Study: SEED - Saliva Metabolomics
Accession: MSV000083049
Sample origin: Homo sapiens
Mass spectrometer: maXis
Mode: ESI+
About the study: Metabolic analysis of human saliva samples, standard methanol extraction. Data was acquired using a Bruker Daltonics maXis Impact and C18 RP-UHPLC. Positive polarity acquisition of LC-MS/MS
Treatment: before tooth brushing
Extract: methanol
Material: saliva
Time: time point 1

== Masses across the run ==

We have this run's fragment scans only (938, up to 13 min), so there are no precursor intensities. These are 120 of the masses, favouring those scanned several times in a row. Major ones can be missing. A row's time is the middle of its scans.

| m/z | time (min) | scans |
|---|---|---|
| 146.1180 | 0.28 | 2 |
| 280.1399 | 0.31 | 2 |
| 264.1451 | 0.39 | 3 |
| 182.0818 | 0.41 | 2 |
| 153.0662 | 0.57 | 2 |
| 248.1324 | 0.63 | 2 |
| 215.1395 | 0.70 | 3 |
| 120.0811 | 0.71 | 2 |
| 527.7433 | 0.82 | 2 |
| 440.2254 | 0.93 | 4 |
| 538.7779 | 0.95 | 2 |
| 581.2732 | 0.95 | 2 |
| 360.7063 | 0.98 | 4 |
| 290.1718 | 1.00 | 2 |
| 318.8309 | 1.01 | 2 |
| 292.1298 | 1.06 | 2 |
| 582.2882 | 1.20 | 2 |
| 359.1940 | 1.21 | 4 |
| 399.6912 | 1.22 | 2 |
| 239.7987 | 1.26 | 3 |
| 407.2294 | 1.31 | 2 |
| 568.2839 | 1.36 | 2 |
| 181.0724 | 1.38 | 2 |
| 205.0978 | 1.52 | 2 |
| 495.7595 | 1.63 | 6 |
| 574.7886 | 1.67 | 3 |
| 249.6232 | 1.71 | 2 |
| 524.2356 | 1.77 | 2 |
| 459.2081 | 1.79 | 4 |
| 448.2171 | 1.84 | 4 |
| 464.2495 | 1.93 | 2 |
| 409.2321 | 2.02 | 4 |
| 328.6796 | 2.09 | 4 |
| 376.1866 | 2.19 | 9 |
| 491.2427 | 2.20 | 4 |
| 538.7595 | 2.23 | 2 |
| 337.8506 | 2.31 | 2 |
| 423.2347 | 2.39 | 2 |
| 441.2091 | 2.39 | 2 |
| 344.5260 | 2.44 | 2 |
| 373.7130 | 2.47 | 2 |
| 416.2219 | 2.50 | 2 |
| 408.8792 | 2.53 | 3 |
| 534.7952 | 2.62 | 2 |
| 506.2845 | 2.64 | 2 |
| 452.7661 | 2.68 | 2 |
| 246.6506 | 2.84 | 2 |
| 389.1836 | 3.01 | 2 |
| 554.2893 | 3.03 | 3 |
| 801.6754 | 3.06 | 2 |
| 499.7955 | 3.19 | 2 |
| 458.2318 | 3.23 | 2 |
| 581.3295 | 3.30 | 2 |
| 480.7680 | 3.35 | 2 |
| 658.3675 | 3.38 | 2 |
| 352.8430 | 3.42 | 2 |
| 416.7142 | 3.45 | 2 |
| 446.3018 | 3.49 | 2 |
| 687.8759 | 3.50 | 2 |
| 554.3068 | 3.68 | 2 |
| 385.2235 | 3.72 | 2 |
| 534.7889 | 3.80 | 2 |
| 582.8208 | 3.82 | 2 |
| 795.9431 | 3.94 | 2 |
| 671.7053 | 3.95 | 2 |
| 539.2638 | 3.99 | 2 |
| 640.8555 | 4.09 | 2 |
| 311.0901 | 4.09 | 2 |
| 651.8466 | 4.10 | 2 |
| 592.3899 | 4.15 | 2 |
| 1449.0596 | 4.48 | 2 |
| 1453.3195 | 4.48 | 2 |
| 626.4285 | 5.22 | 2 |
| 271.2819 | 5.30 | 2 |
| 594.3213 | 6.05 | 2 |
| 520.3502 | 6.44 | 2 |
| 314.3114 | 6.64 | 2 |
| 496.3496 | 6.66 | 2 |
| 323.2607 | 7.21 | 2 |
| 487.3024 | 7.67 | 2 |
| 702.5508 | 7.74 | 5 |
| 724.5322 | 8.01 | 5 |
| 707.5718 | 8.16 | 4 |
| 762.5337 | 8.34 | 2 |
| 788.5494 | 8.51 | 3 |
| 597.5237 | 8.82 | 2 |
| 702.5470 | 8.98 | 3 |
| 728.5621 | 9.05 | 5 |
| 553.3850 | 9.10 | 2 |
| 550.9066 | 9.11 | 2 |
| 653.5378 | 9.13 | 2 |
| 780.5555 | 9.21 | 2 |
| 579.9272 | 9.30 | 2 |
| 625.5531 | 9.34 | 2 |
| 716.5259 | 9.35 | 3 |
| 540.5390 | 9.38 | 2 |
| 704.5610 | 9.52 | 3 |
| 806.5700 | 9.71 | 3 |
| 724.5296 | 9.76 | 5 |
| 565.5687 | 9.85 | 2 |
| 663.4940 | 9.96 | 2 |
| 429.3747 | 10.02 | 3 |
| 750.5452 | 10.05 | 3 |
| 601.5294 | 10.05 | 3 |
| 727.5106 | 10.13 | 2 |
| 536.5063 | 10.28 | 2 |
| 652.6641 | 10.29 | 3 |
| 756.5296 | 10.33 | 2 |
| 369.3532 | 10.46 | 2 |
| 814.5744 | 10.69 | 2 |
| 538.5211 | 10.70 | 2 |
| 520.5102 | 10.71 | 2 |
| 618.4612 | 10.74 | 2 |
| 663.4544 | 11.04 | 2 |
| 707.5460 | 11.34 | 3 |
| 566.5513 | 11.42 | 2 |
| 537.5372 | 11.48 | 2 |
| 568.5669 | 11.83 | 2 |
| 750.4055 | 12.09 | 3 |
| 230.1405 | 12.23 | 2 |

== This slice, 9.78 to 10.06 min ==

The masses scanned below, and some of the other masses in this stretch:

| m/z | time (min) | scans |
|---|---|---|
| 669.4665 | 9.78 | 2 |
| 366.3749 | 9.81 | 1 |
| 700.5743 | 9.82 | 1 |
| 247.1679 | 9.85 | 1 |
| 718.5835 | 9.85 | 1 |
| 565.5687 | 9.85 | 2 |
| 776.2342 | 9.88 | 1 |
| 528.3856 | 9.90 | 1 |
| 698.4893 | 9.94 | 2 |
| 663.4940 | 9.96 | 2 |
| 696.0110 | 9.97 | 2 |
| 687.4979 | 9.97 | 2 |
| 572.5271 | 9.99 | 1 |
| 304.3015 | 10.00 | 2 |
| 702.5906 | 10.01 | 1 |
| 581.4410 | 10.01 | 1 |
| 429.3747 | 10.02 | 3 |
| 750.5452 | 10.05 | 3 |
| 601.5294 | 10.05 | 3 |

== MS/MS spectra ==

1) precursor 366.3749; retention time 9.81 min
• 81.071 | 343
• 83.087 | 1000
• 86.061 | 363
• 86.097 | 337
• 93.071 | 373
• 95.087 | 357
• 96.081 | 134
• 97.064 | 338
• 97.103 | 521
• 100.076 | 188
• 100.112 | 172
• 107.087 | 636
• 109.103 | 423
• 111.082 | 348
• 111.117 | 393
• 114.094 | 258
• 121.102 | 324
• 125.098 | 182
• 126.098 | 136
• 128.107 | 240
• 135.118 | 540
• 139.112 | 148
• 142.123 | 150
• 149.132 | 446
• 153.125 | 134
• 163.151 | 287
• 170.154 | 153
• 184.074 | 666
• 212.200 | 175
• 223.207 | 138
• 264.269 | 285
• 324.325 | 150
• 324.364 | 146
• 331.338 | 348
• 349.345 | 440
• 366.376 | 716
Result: Mass differences fit H2O + NH3 to 331.338, C2H2O to 324.364. By mass alone: 121.102 C9H13+, 111.117 C8H15+, 111.082 C7H11O+, 100.076 C5H10NO+, 96.081 C6H10N+, 93.071 C7H9+, 86.097 C5H12N+. Formula: undetermined. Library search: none.

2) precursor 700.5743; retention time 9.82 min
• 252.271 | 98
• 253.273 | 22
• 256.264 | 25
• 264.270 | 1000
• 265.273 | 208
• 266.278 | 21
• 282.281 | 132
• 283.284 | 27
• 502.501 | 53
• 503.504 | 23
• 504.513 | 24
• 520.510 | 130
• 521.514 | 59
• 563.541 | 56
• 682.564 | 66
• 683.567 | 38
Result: Lipid: HexCer 18:1;O2/16:0 (C40H77NO8, [M+H]+). Double-bond positions are not determined.
Assigned peaks: 252.271: C17H34N+; 264.270: C18H34N+; 282.281: C18H36NO+; 502.501: C34H64NO+; 520.510: C34H66NO2+; 563.541: C37H71O3+; 682.564: C40H76NO7+ (loss of H2O)

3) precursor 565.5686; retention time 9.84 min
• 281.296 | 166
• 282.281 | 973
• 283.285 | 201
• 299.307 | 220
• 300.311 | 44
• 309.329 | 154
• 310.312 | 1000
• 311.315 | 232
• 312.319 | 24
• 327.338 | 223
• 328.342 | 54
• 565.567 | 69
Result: [M+H]+ of C36H72N2O2; probably N-[2-(hexadecanoylamino)ethyl]octadecanamide, CCCCCCCCCCCCCCCCCC(=O)NCCNC(=O)CCCCCCCCCCCCCCC or a near isomer. Class: Fatty Acyls.
Assigned peaks: 281.296: C18H37N2+; 282.281: C18H36NO+; 299.307: C18H39N2O+; 309.329: C20H41N2+; 310.312: C20H40NO+; 327.338: C20H43N2O+; 565.567: C36H73N2O2+ precursor

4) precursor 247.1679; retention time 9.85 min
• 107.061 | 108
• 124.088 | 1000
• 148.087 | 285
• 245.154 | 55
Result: Best ion formula, uncertain: C12H19N6+.
Assigned peaks: 107.061: C6H7N2+; 124.088: C6H10N3+; 148.087: C8H10N3+ (loss of C4H9N3)

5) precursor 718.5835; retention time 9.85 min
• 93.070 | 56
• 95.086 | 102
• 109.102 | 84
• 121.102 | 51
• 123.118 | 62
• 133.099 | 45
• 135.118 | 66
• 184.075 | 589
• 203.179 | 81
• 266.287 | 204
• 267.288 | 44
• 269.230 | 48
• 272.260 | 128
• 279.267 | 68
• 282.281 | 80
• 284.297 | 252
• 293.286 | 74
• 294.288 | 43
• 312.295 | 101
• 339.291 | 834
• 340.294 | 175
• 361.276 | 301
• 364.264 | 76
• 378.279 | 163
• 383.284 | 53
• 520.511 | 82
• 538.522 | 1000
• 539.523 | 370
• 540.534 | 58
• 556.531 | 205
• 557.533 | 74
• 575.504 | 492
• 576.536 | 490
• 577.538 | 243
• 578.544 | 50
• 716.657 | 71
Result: Mass differences fit C6H10O5 to 556.531, C6H12O6 to 538.522. Tentative formulas, best first: C40H80NO9+, score 0.64. The first would be C40H79NO9 as [M+H]+. Assuming C40H80NO9+: peaks explained: 576.536 C37H70NO3+, 575.504 C37H67O4+, 556.531 C34H70NO4+, 538.522 C34H68NO3+, 520.511 C34H66NO2+, 378.279 C26H36NO+, 364.264 C25H34NO+, 361.276 C23H37O3+, 339.291 C21H39O3+, 293.286 C20H37O+, 284.297 C18H38NO+, 282.281 C18H36NO+, 272.260 C16H34NO2+, 203.179 C15H23+, 135.118 C10H15+, 121.102 C9H13+, 109.102 C8H13+, 95.086 C7H11+, 93.070 C7H9+. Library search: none.

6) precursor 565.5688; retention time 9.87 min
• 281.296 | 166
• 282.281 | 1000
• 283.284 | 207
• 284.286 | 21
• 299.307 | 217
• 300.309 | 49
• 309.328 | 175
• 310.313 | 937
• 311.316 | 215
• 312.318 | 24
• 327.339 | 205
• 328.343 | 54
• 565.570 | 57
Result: [M+H]+ of C36H72N2O2; probably N-[2-(hexadecanoylamino)ethyl]octadecanamide, CCCCCCCCCCCCCCCCCC(=O)NCCNC(=O)CCCCCCCCCCCCCCC or a near isomer.
Assigned peaks: 281.296: C18H37N2+; 282.281: C18H36NO+; 299.307: C18H39N2O+; 309.328: C20H41N2+; 310.313: C20H40NO+; 327.339: C20H43N2O+; 565.570: C36H73N2O2+ precursor

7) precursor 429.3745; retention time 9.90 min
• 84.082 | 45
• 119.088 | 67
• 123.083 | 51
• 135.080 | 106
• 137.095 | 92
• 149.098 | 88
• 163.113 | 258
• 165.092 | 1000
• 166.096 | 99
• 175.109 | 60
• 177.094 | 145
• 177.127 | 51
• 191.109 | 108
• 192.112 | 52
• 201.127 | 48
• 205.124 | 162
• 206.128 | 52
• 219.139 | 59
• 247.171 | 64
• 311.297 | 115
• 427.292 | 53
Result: The ion is C29H49O2+. Class: Prenol lipids. This scan alone may not settle the call.
Assigned peaks: 135.080: C9H11O+; 163.113: C11H15O+; 165.092: C10H13O2+; 177.127: C12H17O+; 201.127: C14H17O+; 219.139: C14H19O2+; 247.171: C16H23O2+; 311.297: C20H39O2+

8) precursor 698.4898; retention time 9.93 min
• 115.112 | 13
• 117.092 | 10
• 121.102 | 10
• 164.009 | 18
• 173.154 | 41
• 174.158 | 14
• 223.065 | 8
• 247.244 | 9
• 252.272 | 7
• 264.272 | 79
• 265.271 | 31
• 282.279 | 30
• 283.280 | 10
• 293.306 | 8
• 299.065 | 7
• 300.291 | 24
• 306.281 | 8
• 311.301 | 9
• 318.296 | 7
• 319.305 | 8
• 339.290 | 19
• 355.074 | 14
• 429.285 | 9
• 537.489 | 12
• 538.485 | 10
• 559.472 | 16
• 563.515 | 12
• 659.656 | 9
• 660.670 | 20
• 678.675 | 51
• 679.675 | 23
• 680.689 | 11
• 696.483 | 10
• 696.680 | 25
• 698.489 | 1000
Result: By mass alone: 121.102 C9H13+, 117.092 C6H13O2+. Formula: undetermined. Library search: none.

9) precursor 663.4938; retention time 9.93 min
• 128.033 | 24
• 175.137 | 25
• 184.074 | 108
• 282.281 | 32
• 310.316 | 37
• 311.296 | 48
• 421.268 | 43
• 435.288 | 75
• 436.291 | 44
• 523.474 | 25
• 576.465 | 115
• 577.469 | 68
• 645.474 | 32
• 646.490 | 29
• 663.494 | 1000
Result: Tentative formulas, best first: C36H68N2NaO7+, score 0.10. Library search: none.

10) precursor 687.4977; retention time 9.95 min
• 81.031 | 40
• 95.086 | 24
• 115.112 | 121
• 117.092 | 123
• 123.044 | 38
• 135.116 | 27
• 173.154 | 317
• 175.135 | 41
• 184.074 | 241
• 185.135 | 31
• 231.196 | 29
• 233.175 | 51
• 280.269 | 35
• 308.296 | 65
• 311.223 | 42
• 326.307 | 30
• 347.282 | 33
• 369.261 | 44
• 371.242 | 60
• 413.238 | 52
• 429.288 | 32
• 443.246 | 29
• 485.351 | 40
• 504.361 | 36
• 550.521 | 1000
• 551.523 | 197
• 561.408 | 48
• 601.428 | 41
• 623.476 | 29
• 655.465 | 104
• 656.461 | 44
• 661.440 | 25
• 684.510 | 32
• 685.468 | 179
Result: By mass alone: 117.092 C6H13O2+, 115.112 C7H15O+. Tentative formulas, best first: C37H71N2O7S+, score 0.09. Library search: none.

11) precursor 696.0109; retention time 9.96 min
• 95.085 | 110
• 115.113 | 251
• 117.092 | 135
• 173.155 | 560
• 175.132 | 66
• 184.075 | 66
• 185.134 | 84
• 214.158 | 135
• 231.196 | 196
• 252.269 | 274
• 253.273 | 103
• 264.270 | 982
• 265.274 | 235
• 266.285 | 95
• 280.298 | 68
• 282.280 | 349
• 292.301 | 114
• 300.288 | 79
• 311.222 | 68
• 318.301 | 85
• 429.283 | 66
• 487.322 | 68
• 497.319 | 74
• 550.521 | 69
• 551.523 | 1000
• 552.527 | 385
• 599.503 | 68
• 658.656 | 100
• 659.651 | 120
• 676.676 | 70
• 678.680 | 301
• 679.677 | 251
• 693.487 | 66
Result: By mass alone: 173.155 C10H21O2+, 115.113 C7H15O+, 95.085 C7H11+. Formula: undetermined. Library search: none.

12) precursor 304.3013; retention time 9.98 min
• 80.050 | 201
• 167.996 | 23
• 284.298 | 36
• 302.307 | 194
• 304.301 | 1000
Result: [M]+ of C21H38N: Cetylpyridinium, CCCCCCCCCCCCCCCC[n+]1ccccc1, or an isomer much like it.

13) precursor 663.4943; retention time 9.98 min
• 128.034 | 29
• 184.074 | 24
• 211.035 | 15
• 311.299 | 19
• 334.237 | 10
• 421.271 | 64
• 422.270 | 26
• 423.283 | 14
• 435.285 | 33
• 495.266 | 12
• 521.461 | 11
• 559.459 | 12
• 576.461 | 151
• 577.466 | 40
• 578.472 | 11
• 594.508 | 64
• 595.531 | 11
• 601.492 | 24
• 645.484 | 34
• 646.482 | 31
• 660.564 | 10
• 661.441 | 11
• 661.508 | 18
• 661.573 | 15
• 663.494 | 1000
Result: Tentatively Topostin D (D640), CCCCCCCCCCCCCC(CC(=O)NCC(=O)NC(CO)C(=O)O)OC(=O)CCCCCCCCCCCC(C)C or a related isomer (C36H68N2O7, [M+Na]+). Class: Carboxylic acids and derivatives.
Assigned peaks: 211.035: C8H7N2O5+; 334.237: C18H33NNaO3+; 421.271: C21H38N2NaO5+; 423.283: C21H40N2NaO5+; 435.285: C22H40N2NaO5+; 559.459: C32H63O7+; 576.461: C33H63NNaO5+ (loss of C3H5NO2); 601.492: C35H66N2NaO4+ (loss of CH2O3); 645.484: C36H66N2NaO6+ (loss of H2O); 663.494: C36H68N2NaO7+ precursor

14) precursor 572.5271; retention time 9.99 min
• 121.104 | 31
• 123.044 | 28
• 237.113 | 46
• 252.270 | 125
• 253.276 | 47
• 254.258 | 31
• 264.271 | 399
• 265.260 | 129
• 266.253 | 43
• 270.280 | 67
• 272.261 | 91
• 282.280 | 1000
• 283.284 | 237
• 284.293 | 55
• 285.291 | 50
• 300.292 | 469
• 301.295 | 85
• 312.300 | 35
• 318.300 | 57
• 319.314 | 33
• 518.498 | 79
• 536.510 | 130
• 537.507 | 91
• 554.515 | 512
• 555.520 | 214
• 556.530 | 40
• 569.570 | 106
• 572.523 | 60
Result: C34H70NO5+; most likely C34H69NO5 as [M+H]+. No structure assigned.
Assigned peaks: 252.270: C17H34N+; 270.280: C17H36NO+; 282.280: C18H36NO+; 300.292: C18H38NO2+; 318.300: C18H40NO3+; 554.515: C34H68NO4+ (loss of H2O); 572.523: C34H70NO5+ precursor

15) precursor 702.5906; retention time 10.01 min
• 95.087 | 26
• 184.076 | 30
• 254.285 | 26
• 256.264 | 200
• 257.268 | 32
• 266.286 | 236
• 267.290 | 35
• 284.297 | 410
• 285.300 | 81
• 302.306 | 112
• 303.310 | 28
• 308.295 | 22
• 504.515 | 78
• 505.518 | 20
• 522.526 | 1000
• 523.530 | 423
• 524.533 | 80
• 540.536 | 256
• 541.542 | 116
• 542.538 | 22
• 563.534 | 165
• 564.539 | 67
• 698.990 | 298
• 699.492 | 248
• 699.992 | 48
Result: A weak lead: HexCer 34:0;O2, C40H79NO8, [M+H]+.
Assigned peaks: 256.264: C16H34NO+; 266.286: C18H36N+; 284.297: C18H38NO+; 302.306: C18H40NO2+; 504.515: C34H66NO+; 522.526: C34H68NO2+; 540.536: C34H70NO3+

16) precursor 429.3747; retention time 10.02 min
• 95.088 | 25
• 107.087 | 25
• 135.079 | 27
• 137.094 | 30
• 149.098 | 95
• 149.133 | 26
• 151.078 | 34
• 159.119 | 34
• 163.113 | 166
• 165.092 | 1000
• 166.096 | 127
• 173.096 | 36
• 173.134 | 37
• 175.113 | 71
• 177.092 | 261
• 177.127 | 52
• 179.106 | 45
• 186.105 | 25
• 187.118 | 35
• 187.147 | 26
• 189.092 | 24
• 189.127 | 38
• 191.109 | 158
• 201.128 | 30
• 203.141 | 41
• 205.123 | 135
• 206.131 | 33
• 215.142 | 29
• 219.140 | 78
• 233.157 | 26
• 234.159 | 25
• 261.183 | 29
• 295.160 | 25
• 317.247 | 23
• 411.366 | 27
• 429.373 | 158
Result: C29H49O2+; most likely C29H48O2 as [M+H]+. No structure assigned.
Assigned peaks: 163.113: C11H15O+; 165.092: C10H13O2+; 175.113: C12H15O+; 177.092: C11H13O2+; 177.127: C12H17O+; 205.123: C13H17O2+; 429.373: C29H49O2+ precursor

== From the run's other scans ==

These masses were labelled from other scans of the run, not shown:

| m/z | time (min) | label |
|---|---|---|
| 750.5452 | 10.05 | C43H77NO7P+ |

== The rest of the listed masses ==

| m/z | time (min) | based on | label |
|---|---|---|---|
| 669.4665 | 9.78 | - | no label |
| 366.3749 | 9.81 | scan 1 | no label |
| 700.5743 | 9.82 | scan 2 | HexCer 18:1;O2/16:0, C40H77NO8 [M+H]+ |
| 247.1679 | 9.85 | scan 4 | tentatively C12H19N6+ |
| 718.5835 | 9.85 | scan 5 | no label |
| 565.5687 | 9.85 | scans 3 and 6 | likely N-[2-(hexadecanoylamino)ethyl]octadecanamide or an isomer, C36H72N2O2 [M+H]+, usually a lab contaminant |
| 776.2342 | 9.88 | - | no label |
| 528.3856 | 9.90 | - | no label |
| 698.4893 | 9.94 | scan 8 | no label |
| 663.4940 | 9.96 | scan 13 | tentatively Topostin D (D640) or an isomer, C36H68N2O7 [M+Na]+ |
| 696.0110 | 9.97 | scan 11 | no label |
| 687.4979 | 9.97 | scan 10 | no label |
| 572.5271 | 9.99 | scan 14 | probably C34H69NO5 [M+H]+ |
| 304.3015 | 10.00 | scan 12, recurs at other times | likely Cetylpyridinium or an isomer, C21H38N [M]+, usually a lab contaminant (perhaps background, or a peak's tail) |
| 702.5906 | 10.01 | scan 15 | tentatively HexCer 34:0;O2, C40H79NO8 [M+H]+ |
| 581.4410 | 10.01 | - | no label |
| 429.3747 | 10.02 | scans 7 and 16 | probably C29H48O2 [M+H]+ |
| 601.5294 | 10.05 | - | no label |